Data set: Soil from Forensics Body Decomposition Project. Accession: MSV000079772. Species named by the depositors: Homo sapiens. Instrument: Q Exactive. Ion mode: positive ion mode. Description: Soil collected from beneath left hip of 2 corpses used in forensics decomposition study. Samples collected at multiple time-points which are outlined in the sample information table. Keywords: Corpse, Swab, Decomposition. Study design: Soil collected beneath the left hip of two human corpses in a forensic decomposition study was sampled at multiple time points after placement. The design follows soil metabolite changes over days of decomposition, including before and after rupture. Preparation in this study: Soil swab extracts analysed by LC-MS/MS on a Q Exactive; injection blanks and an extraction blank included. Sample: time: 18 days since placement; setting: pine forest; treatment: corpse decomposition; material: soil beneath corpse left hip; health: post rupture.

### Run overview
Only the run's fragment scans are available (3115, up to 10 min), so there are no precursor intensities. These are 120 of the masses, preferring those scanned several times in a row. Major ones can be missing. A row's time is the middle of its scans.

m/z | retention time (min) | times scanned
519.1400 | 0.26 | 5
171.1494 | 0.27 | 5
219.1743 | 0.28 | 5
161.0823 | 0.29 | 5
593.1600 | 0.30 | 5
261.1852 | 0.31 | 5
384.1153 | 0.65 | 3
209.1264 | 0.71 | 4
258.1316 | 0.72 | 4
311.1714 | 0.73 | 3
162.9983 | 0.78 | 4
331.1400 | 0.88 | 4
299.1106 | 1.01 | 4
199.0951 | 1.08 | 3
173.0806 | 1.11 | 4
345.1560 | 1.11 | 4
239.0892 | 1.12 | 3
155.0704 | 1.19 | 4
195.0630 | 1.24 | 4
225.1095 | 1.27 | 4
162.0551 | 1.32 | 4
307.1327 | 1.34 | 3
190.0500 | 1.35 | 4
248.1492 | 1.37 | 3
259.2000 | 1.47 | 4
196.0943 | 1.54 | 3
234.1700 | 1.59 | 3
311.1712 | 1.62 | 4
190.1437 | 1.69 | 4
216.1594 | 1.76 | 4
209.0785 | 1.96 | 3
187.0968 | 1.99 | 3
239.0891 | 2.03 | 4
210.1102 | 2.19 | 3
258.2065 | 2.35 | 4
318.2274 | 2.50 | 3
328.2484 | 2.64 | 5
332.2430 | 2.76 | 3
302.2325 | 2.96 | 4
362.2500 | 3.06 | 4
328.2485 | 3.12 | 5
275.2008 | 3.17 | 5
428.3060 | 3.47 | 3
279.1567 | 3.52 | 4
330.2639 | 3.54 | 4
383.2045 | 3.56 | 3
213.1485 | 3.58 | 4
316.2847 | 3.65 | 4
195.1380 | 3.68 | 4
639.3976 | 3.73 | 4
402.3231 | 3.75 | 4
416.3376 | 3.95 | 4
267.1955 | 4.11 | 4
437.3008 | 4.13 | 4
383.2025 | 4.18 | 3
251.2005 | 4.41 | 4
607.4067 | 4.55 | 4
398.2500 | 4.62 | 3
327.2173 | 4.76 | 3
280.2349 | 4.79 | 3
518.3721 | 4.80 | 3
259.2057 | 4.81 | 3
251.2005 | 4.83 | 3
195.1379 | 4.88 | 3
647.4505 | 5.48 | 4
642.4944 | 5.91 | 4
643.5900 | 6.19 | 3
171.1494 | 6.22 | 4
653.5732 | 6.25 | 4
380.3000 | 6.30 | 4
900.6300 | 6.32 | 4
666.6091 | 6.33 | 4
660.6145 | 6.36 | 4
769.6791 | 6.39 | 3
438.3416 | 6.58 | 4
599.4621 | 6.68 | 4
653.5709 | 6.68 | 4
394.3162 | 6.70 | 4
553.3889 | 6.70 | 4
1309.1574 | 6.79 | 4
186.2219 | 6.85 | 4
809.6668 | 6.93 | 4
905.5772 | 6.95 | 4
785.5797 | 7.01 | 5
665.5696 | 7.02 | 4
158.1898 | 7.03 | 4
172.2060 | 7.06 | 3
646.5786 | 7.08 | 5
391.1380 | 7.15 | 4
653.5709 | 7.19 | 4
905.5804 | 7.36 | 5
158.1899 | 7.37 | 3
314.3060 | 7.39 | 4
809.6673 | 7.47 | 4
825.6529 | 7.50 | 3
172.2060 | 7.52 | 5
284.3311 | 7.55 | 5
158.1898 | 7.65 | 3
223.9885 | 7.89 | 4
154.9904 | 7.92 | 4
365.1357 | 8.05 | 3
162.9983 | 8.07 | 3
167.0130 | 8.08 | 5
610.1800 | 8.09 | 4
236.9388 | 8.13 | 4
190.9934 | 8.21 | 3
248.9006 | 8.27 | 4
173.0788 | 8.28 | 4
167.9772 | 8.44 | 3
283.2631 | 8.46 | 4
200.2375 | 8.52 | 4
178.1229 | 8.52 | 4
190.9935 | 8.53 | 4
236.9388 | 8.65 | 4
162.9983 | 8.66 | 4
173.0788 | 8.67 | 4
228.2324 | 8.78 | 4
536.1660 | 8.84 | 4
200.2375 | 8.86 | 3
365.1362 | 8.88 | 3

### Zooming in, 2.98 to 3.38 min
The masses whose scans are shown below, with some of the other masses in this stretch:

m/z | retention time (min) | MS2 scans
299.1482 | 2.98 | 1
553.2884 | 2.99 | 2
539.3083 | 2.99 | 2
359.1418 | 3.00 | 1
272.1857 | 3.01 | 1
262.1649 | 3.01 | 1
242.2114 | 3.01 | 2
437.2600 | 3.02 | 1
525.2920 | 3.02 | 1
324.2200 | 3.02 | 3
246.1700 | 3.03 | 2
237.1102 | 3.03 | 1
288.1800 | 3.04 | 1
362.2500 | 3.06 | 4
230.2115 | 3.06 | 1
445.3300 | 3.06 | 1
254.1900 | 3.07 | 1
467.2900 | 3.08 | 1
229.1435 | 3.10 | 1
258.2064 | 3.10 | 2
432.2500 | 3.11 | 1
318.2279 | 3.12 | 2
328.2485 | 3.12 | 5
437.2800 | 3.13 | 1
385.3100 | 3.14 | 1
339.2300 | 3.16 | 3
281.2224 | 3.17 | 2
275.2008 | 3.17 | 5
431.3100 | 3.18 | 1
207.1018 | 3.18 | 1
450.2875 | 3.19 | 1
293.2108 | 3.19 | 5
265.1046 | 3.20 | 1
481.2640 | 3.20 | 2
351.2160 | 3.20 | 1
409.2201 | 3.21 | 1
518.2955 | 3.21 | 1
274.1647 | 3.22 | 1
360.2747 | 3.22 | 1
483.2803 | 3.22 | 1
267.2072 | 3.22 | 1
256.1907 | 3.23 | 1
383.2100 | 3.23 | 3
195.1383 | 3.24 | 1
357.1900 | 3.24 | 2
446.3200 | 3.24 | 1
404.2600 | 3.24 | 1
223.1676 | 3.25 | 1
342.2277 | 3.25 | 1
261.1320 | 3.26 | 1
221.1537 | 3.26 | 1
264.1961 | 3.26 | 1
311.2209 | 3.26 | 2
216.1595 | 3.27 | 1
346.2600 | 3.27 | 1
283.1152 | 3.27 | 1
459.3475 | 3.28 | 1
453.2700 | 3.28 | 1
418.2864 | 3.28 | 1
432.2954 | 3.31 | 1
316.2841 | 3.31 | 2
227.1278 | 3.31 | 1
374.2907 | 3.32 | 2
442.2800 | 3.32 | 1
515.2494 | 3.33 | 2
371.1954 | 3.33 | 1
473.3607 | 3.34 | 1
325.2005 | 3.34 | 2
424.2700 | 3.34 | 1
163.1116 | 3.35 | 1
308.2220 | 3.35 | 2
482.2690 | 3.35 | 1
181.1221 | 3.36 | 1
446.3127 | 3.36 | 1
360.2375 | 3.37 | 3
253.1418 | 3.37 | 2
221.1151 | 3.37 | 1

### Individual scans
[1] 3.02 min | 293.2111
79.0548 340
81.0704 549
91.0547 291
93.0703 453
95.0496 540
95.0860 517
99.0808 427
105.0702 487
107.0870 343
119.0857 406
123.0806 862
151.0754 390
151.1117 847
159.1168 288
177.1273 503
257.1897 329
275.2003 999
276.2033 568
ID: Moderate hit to 8-[3-oxo-2-[(E)-pent-2-enyl]cyclopenten-1-yl]octanoic acid, CCC=CCC1=C(CCCCCCCC(=O)O)CCC1=O; C18H28O3 as [M+H]+. The formula is firmer than the structure.
Assigned peaks:
- 275.2003 C18H27O2+
- 257.1897 C18H25O+
- 177.1273 C12H17O+
- 159.1168 C12H15+
- 123.0806 C8H11O+
- 119.0857 C9H11+
- 105.0702 C8H9+
- 95.0860 C7H11+
- 95.0496 C6H7O+
- 93.0703 C7H9+
- 91.0547 C7H7+
- 81.0704 C6H9+
- 79.0548 C6H7+

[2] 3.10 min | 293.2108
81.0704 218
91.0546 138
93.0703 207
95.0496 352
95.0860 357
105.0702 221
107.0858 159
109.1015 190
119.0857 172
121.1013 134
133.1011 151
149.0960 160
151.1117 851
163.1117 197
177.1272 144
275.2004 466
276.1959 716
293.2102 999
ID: Composition C18H29O3+; not identified further.
Assigned peaks:
- 293.2102 precursor
- 275.2004 C18H27O2+
- 177.1272 C12H17O+
- 163.1117 C11H15O+
- 151.1117 C10H15O+
- 149.0960 C10H13O+
- 119.0857 C9H11+
- 109.1015 C8H13+
- 107.0858 C8H11+
- 105.0702 C8H9+
- 95.0860 C7H11+
- 95.0496 C6H7O+
- 93.0703 C7H9+
- 91.0546 C7H7+
- 81.0704 C6H9+

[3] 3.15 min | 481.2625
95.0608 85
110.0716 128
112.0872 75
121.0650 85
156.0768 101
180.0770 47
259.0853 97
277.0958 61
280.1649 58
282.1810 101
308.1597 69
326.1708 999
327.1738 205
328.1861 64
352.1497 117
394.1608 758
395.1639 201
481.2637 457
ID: Low-mass fragments fit 156.0768 C6H10N3O2+, 121.0650 C8H9O+, 112.0872 C5H10N3+, 110.0716 C5H8N3+, 95.0608 C5H7N2+.

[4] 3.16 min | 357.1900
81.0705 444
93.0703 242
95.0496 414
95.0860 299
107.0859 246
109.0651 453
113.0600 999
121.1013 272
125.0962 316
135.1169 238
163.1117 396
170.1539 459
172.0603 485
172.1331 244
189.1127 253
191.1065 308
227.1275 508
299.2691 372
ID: Low-mass fragments fit 113.0600 C6H9O2+, 109.0651 C7H9O+, 107.0859 C8H11+, 95.0860 C7H11+, 95.0496 C6H7O+, 93.0703 C7H9+, 81.0705 C6H9+.

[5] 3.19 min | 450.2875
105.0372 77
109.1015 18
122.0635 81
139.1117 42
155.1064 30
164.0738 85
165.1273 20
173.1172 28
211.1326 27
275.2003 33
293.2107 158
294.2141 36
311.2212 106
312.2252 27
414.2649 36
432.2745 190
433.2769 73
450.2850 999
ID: Low-mass fragments fit 139.1117 C9H15O+, 109.1015 C8H13+.

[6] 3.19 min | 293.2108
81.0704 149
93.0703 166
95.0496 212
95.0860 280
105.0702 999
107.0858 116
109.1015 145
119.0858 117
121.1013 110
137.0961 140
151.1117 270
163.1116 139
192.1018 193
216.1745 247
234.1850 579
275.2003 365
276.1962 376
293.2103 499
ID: C18H29O3+; most likely C18H28O3 as [M+H]+. No structure assigned.
Assigned peaks:
- 293.2103 precursor
- 275.2003 C18H27O2+
- 163.1116 C11H15O+
- 151.1117 C10H15O+
- 137.0961 C9H13O+
- 119.0858 C9H11+
- 109.1015 C8H13+
- 107.0858 C8H11+
- 105.0702 C8H9+
- 95.0860 C7H11+
- 95.0496 C6H7O+
- 93.0703 C7H9+
- 81.0704 C6H9+

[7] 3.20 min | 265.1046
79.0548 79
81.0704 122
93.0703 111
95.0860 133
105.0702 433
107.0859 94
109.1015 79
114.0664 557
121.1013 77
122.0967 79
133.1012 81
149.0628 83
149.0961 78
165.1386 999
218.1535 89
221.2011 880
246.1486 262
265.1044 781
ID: Composition C12H18NaO5+; not identified further. This ion alone may not settle the call.

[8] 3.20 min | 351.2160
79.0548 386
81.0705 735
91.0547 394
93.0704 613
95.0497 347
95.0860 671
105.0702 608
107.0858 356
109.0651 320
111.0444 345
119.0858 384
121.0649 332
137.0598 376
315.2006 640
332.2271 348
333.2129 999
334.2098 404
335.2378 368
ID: Low-mass fragments fit 121.0649 C8H9O+, 119.0858 C9H11+, 111.0444 C6H7O2+, 109.0651 C7H9O+, 107.0858 C8H11+, 105.0702 C8H9+, 95.0860 C7H11+, 95.0497 C6H7O+, 93.0704 C7H9+, 91.0547 C7H7+, 81.0705 C6H9+, 79.0548 C6H7+. Commonly read as 91.0547 (benzyl or tropylium), though other structures fit.

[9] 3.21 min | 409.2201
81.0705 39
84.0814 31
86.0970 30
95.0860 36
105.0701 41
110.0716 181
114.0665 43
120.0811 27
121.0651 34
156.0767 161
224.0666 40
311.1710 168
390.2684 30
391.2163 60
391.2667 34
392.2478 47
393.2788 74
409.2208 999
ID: Low-mass fragments fit 156.0767 C6H10N3O2+, 121.0651 C8H9O+, 120.0811 C8H10N+, 114.0665 C4H8N3O+, 110.0716 C5H8N3+, 105.0701 C8H9+, 95.0860 C7H11+, 86.0970 C5H12N+, 84.0814 C5H10N+, 81.0705 C6H9+. Commonly read as 120.0811 (phenylalanine immonium), 110.0716 (histidine immonium), 86.0970 (leucine or isoleucine immonium), though other structures fit.

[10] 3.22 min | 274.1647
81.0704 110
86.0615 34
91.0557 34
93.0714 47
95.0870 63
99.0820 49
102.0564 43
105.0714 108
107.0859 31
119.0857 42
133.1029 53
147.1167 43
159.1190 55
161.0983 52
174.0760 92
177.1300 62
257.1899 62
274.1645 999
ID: Tentative composition C13H24NO5+. The call may need more than this one scan.

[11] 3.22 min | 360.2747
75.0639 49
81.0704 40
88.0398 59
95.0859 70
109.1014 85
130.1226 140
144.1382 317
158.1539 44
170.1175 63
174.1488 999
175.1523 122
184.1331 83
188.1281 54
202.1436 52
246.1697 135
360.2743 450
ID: Formula candidates: C19H38NO5+, score 0.81. Under C19H38NO5+: fragment formulas: 246.1697 C12H24NO4+, 202.1436 C10H20NO3+, 188.1281 C9H18NO3+, 184.1331 C10H18NO2+, 174.1488 C9H20NO2+, 170.1175 C9H16NO2+, 158.1539 C9H20NO+, 144.1382 C8H18NO+, 130.1226 C7H16NO+, 109.1014 C8H13+, 95.0859 C7H11+, 88.0398 C3H6NO2+, 81.0704 C6H9+.

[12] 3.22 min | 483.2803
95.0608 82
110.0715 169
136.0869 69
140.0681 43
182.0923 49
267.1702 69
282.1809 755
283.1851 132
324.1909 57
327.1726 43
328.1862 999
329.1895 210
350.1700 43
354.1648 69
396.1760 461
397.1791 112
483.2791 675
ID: Low-mass fragments fit 136.0869 C7H10N3+, 110.0715 C5H8N3+, 95.0608 C5H7N2+. Commonly read as 110.0715 (histidine immonium), though other structures fit.

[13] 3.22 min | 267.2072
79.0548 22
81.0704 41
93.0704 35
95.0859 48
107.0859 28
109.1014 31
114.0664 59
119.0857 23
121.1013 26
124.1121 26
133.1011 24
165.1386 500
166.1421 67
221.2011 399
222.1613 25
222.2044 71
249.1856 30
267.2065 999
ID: C15H27N2O2+; most likely C15H26N2O2 as [M+H]+. No structure assigned.
Assigned peaks:
- 267.2065 precursor
- 221.2011 C14H25N2+
- 165.1386 C10H17N2+
- 124.1121 C8H14N+
- 119.0857 C9H11+
- 109.1014 C8H13+
- 107.0859 C8H11+
- 95.0859 C7H11+
- 93.0704 C7H9+
- 81.0704 C6H9+
- 79.0548 C6H7+

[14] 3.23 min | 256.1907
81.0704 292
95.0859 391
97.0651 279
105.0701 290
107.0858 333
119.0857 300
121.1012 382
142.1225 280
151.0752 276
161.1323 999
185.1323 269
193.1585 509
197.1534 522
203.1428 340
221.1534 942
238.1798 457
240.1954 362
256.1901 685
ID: Composition C14H26NO3+; not identified further.
Assigned peaks:
- 256.1901 precursor
- 238.1798 C14H24NO2+
- 221.1534 C14H21O2+
- 203.1428 C14H19O+
- 197.1534 C12H21O2+
- 193.1585 C13H21O+
- 185.1323 C14H17+
- 161.1323 C12H17+
- 119.0857 C9H11+
- 107.0858 C8H11+
- 105.0701 C8H9+
- 97.0651 C6H9O+
- 95.0859 C7H11+
- 81.0704 C6H9+

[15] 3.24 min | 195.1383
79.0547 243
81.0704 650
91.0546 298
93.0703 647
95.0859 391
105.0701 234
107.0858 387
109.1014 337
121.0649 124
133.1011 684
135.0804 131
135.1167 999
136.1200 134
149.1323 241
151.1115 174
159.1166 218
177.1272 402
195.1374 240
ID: Composition C12H19O2+; not identified further.
Assigned peaks:
- 195.1374 precursor
- 177.1272 C12H17O+
- 159.1166 C12H15+
- 151.1115 C10H15O+
- 149.1323 C11H17+
- 135.0804 C9H11O+
- 121.0649 C8H9O+
- 109.1014 C8H13+
- 107.0858 C8H11+
- 105.0701 C8H9+
- 95.0859 C7H11+
- 93.0703 C7H9+
- 91.0546 C7H7+
- 81.0704 C6H9+
- 79.0547 C6H7+

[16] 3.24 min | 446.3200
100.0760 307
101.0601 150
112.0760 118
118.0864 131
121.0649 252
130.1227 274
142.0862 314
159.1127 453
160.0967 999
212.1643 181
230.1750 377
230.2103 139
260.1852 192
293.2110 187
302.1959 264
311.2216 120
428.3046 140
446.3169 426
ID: Low-mass fragments fit 130.1227 C7H16NO+, 121.0649 C8H9O+, 118.0864 C5H12NO2+, 112.0760 C6H10NO+, 101.0601 C5H9O2+, 100.0760 C5H10NO+.

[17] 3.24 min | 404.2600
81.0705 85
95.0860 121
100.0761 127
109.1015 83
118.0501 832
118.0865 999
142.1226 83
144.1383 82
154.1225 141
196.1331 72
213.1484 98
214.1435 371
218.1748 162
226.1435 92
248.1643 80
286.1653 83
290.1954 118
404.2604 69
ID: Low-mass fragments fit 144.1383 C8H18NO+, 118.0865 C5H12NO2+, 118.0501 C4H8NO3+, 109.1015 C8H13+, 100.0761 C5H10NO+, 95.0860 C7H11+, 81.0705 C6H9+.

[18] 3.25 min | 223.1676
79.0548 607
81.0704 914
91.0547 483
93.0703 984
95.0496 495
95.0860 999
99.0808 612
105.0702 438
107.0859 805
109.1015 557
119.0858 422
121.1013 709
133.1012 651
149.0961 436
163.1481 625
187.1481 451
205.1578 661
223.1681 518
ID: Precursor loses H2O to 205.1578. Low-mass fragments fit 163.1481 C12H19+, 149.0961 C10H13O+, 119.0858 C9H11+, 109.1015 C8H13+, 99.0808 C6H11O+.

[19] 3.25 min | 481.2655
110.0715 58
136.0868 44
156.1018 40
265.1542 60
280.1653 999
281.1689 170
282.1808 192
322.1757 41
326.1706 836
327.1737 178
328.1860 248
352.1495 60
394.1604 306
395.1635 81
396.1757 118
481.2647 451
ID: Formula candidates: C23H37N4O7+, score 0.57. Top candidate: [M+H]+ of C23H36N4O7. Under C23H37N4O7+: fragment formulas: 396.1757 C18H26N3O7+, 394.1604 C18H24N3O7+, 352.1495 C16H22N3O6+, 328.1860 C15H26N3O5+, 326.1706 C15H24N3O5+, 322.1757 C16H24N3O4+, 282.1808 C14H24N3O3+, 280.1653 C14H22N3O3+, 265.1542 C14H21N2O3+, 156.1018 C8H14NO2+, 136.0868 C7H10N3+, 110.0715 C5H8N3+.

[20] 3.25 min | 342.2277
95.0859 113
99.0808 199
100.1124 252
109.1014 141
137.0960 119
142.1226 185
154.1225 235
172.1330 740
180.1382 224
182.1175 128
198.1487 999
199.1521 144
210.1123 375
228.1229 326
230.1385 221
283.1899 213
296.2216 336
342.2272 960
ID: C18H32NO5+; most likely C18H31NO5 as [M+H]+. No structure assigned.
Assigned peaks:
- 342.2272 precursor
- 296.2216 C17H30NO3+
- 283.1899 C16H27O4+
- 230.1385 C11H20NO4+
- 228.1229 C11H18NO4+
- 210.1123 C11H16NO3+
- 198.1487 C11H20NO2+
- 182.1175 C10H16NO2+
- 180.1382 C11H18NO+
- 172.1330 C9H18NO2+
- 154.1225 C9H16NO+
- 142.1226 C8H16NO+
- 137.0960 C9H13O+
- 109.1014 C8H13+
- 100.1124 C6H14N+
- 99.0808 C6H11O+
- 95.0859 C7H11+

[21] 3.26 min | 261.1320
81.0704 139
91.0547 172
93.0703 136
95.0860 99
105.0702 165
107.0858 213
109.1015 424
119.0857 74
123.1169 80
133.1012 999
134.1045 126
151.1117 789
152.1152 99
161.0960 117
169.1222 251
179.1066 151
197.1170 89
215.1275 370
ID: Tentative composition C12H21O6+.
Assigned peaks:
- 215.1275 C11H19O4+
- 197.1170 C11H17O3+
- 179.1066 C11H15O2+
- 169.1222 C10H17O2+
- 161.0960 C11H13O+
- 151.1117 C10H15O+
- 123.1169 C9H15+
- 119.0857 C9H11+
- 109.1015 C8H13+
- 107.0858 C8H11+
- 105.0702 C8H9+
- 95.0860 C7H11+
- 93.0703 C7H9+
- 91.0547 C7H7+
- 81.0704 C6H9+

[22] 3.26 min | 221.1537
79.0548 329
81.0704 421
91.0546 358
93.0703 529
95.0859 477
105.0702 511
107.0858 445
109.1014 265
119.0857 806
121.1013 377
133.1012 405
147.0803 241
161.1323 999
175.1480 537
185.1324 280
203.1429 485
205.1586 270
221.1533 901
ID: Composition C14H21O2+; not identified further.
Assigned peaks:
- 221.1533 precursor
- 203.1429 C14H19O+
- 185.1324 C14H17+
- 175.1480 C13H19+
- 161.1323 C12H17+
- 147.0803 C10H11O+
- 119.0857 C9H11+
- 109.1014 C8H13+
- 107.0858 C8H11+
- 105.0702 C8H9+
- 95.0859 C7H11+
- 93.0703 C7H9+
- 91.0546 C7H7+
- 81.0704 C6H9+
- 79.0548 C6H7+

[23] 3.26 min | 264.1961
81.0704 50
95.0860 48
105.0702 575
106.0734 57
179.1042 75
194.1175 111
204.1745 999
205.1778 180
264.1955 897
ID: C16H26NO2+; most likely C16H25NO2 as [M+H]+. No structure assigned.
Assigned peaks:
- 264.1955 precursor
- 204.1745 C14H22N+
- 194.1175 C11H16NO2+
- 105.0702 C8H9+
- 95.0860 C7H11+
- 81.0704 C6H9+

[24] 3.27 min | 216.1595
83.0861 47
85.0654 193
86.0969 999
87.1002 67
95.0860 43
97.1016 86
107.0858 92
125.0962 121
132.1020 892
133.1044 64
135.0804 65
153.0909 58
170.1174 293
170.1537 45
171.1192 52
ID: Composition C11H22NO3+; not identified further.
Assigned peaks:
- 170.1537 C10H20NO+
- 170.1174 C9H16NO2+
- 153.0909 C9H13O2+
- 135.0804 C9H11O+
- 132.1020 C6H14NO2+
- 107.0858 C8H11+
- 97.1016 C7H13+
- 95.0860 C7H11+
- 86.0969 C5H12N+
- 85.0654 C5H9O+
- 83.0861 C6H11+

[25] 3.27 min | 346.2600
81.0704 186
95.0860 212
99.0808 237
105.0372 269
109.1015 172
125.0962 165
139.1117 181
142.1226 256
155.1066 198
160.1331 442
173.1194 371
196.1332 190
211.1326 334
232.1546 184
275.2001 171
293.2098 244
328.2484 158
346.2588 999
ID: C18H36NO5+; most likely C18H35NO5 as [M+H]+. No structure assigned.
Assigned peaks:
- 346.2588 precursor
- 328.2484 C18H34NO4+
- 275.2001 C18H27O2+
- 232.1546 C11H22NO4+
- 173.1194 C12H15N+•
- 160.1331 C8H18NO2+
- 155.1066 C9H15O2+
- 142.1226 C8H16NO+
- 139.1117 C9H15O+
- 109.1015 C8H13+
- 99.0808 C6H11O+
- 95.0860 C7H11+
- 81.0704 C6H9+

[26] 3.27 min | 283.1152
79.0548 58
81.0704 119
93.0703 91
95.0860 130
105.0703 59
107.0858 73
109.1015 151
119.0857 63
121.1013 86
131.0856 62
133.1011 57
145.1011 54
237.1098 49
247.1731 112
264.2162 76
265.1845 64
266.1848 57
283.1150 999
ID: Tentative composition C12H20NaO6+. This ion alone may not settle the call.
Assigned peaks:
- 283.1150 precursor
- 237.1098 C11H18NaO4+
- 145.1011 C11H13+
- 131.0856 C10H11+
- 119.0857 C9H11+
- 109.1015 C8H13+
- 107.0858 C8H11+
- 105.0703 C8H9+
- 95.0860 C7H11+
- 93.0703 C7H9+
- 81.0704 C6H9+
- 79.0548 C6H7+

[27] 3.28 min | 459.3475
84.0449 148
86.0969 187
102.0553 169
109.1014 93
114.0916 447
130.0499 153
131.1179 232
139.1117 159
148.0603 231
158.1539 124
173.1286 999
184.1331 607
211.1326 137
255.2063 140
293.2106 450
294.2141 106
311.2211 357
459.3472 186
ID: Low-mass fragments fit 173.1286 C8H17N2O2+, 131.1179 C6H15N2O+, 130.0499 C5H8NO3+, 114.0916 C6H12NO+, 109.1014 C8H13+, 102.0553 C4H8NO2+, 86.0969 C5H12N+, 84.0449 C4H6NO+. Commonly read as 86.0969 (leucine or isoleucine immonium), though other structures fit.

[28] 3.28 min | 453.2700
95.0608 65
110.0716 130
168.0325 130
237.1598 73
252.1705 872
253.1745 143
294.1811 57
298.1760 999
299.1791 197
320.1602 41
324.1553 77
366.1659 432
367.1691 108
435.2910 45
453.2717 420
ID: Formula candidates: C22H37N4O6+, score 0.08. Low-mass fragments fit 110.0716 C5H8N3+, 95.0608 C5H7N2+.

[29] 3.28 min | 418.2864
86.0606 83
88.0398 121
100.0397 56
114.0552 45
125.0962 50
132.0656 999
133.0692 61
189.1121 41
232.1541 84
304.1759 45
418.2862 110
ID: Low-mass fragments fit 132.0656 C5H10NO3+, 100.0397 C4H6NO2+, 88.0398 C3H6NO2+, 86.0606 C4H8NO+.

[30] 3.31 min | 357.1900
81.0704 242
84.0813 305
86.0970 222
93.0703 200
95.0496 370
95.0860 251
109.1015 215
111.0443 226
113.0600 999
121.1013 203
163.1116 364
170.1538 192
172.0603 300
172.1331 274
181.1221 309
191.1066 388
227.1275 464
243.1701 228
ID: Low-mass fragments fit 113.0600 C6H9O2+, 111.0443 C6H7O2+, 109.1015 C8H13+, 95.0860 C7H11+, 95.0496 C6H7O+, 93.0703 C7H9+, 86.0970 C5H12N+, 84.0813 C5H10N+, 81.0704 C6H9+. Commonly read as 86.0970 (leucine or isoleucine immonium), 84.0813 (lysine or pipecolate immonium), though other structures fit.

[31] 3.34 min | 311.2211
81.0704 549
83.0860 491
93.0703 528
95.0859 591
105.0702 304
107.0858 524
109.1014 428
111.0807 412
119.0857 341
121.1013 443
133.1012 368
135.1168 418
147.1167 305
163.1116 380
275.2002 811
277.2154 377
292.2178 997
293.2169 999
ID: Composition C18H31O4+; not identified further.
Assigned peaks:
- 275.2002 C18H27O2+
- 163.1116 C11H15O+
- 147.1167 C11H15+
- 119.0857 C9H11+
- 111.0807 C7H11O+
- 109.1014 C8H13+
- 107.0858 C8H11+
- 105.0702 C8H9+
- 95.0859 C7H11+
- 93.0703 C7H9+
- 83.0860 C6H11+
- 81.0704 C6H9+

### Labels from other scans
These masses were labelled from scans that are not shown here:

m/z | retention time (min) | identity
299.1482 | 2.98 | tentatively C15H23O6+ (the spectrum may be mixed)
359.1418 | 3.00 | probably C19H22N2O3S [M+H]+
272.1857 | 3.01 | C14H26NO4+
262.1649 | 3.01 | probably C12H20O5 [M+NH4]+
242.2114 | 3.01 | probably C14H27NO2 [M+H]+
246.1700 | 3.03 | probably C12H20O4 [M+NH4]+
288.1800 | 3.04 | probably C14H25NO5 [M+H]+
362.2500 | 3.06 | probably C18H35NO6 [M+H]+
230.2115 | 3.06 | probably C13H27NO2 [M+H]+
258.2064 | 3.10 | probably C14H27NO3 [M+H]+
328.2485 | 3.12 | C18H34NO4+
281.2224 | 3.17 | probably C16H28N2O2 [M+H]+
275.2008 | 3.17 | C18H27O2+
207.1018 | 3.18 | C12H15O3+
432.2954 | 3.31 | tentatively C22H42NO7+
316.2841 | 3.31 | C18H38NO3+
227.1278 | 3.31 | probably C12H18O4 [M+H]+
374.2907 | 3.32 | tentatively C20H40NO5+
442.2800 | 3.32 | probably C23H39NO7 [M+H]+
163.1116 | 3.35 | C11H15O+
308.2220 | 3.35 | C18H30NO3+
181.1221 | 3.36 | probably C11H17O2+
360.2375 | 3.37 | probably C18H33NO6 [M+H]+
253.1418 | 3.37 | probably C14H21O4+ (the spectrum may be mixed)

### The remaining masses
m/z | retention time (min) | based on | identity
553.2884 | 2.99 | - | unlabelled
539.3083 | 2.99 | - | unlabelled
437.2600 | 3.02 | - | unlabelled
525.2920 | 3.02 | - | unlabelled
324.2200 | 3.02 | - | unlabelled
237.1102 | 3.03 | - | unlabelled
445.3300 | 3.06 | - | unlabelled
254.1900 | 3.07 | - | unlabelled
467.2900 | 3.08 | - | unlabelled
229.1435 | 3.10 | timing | probably [M+H]+ of the molecule that gives 246.1700 (C12H20O4)
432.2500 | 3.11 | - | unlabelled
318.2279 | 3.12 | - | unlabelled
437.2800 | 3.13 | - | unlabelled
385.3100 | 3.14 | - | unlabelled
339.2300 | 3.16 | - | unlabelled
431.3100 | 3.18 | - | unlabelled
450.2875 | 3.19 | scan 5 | unlabelled
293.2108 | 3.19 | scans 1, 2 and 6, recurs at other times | tentatively 8-[3-oxo-2-[(E)-pent-2-enyl]cyclopenten-1-yl]octanoic acid or an isomer, C18H28O3 [M+H]+ (perhaps background, or a peak's tail)
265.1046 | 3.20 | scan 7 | probably C12H18NaO5+
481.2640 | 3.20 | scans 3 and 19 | unlabelled
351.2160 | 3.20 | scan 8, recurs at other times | unlabelled (perhaps background, or a peak's tail)
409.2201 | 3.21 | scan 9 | unlabelled
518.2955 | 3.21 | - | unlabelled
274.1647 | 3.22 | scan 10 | tentatively C13H24NO5+
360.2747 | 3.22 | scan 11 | unlabelled
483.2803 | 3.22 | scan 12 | unlabelled
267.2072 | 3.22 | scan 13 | probably C15H26N2O2 [M+H]+
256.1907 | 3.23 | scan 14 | C14H26NO3+
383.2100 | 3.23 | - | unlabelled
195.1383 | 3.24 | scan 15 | C12H19O2+
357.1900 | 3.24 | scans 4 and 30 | unlabelled
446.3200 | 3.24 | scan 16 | unlabelled
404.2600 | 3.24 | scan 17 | unlabelled
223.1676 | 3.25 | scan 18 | unlabelled
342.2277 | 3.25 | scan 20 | probably C18H31NO5 [M+H]+
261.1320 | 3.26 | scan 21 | tentatively C12H21O6+
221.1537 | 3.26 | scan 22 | C14H21O2+
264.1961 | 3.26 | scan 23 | probably C16H25NO2 [M+H]+
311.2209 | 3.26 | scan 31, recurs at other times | C18H31O4+ (perhaps background, or a peak's tail)
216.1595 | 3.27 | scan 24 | C11H22NO3+
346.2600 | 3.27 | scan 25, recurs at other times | probably C18H35NO5 [M+H]+ (perhaps background, or a peak's tail)
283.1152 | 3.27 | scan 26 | tentatively C12H20NaO6+
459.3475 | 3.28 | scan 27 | unlabelled
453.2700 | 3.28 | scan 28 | unlabelled
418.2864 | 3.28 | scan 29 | unlabelled
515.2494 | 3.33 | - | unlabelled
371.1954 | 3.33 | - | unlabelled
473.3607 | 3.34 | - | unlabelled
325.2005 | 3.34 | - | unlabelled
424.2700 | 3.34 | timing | probably [M+H-H2O]+ of the molecule that gives 442.2800 (C23H39NO7)
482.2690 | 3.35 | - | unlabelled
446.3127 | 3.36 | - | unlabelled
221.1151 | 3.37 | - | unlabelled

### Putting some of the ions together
- At 3.03 min, 2 masses probably come from one molecule, C12H20O4: 246.1700 [M+NH4]+ and 229.1435 [M+H]+.
- At 3.32 min, 2 masses probably come from one molecule, C23H39NO7: 442.2800 [M+H]+ and 424.2700 [M+H-H2O]+.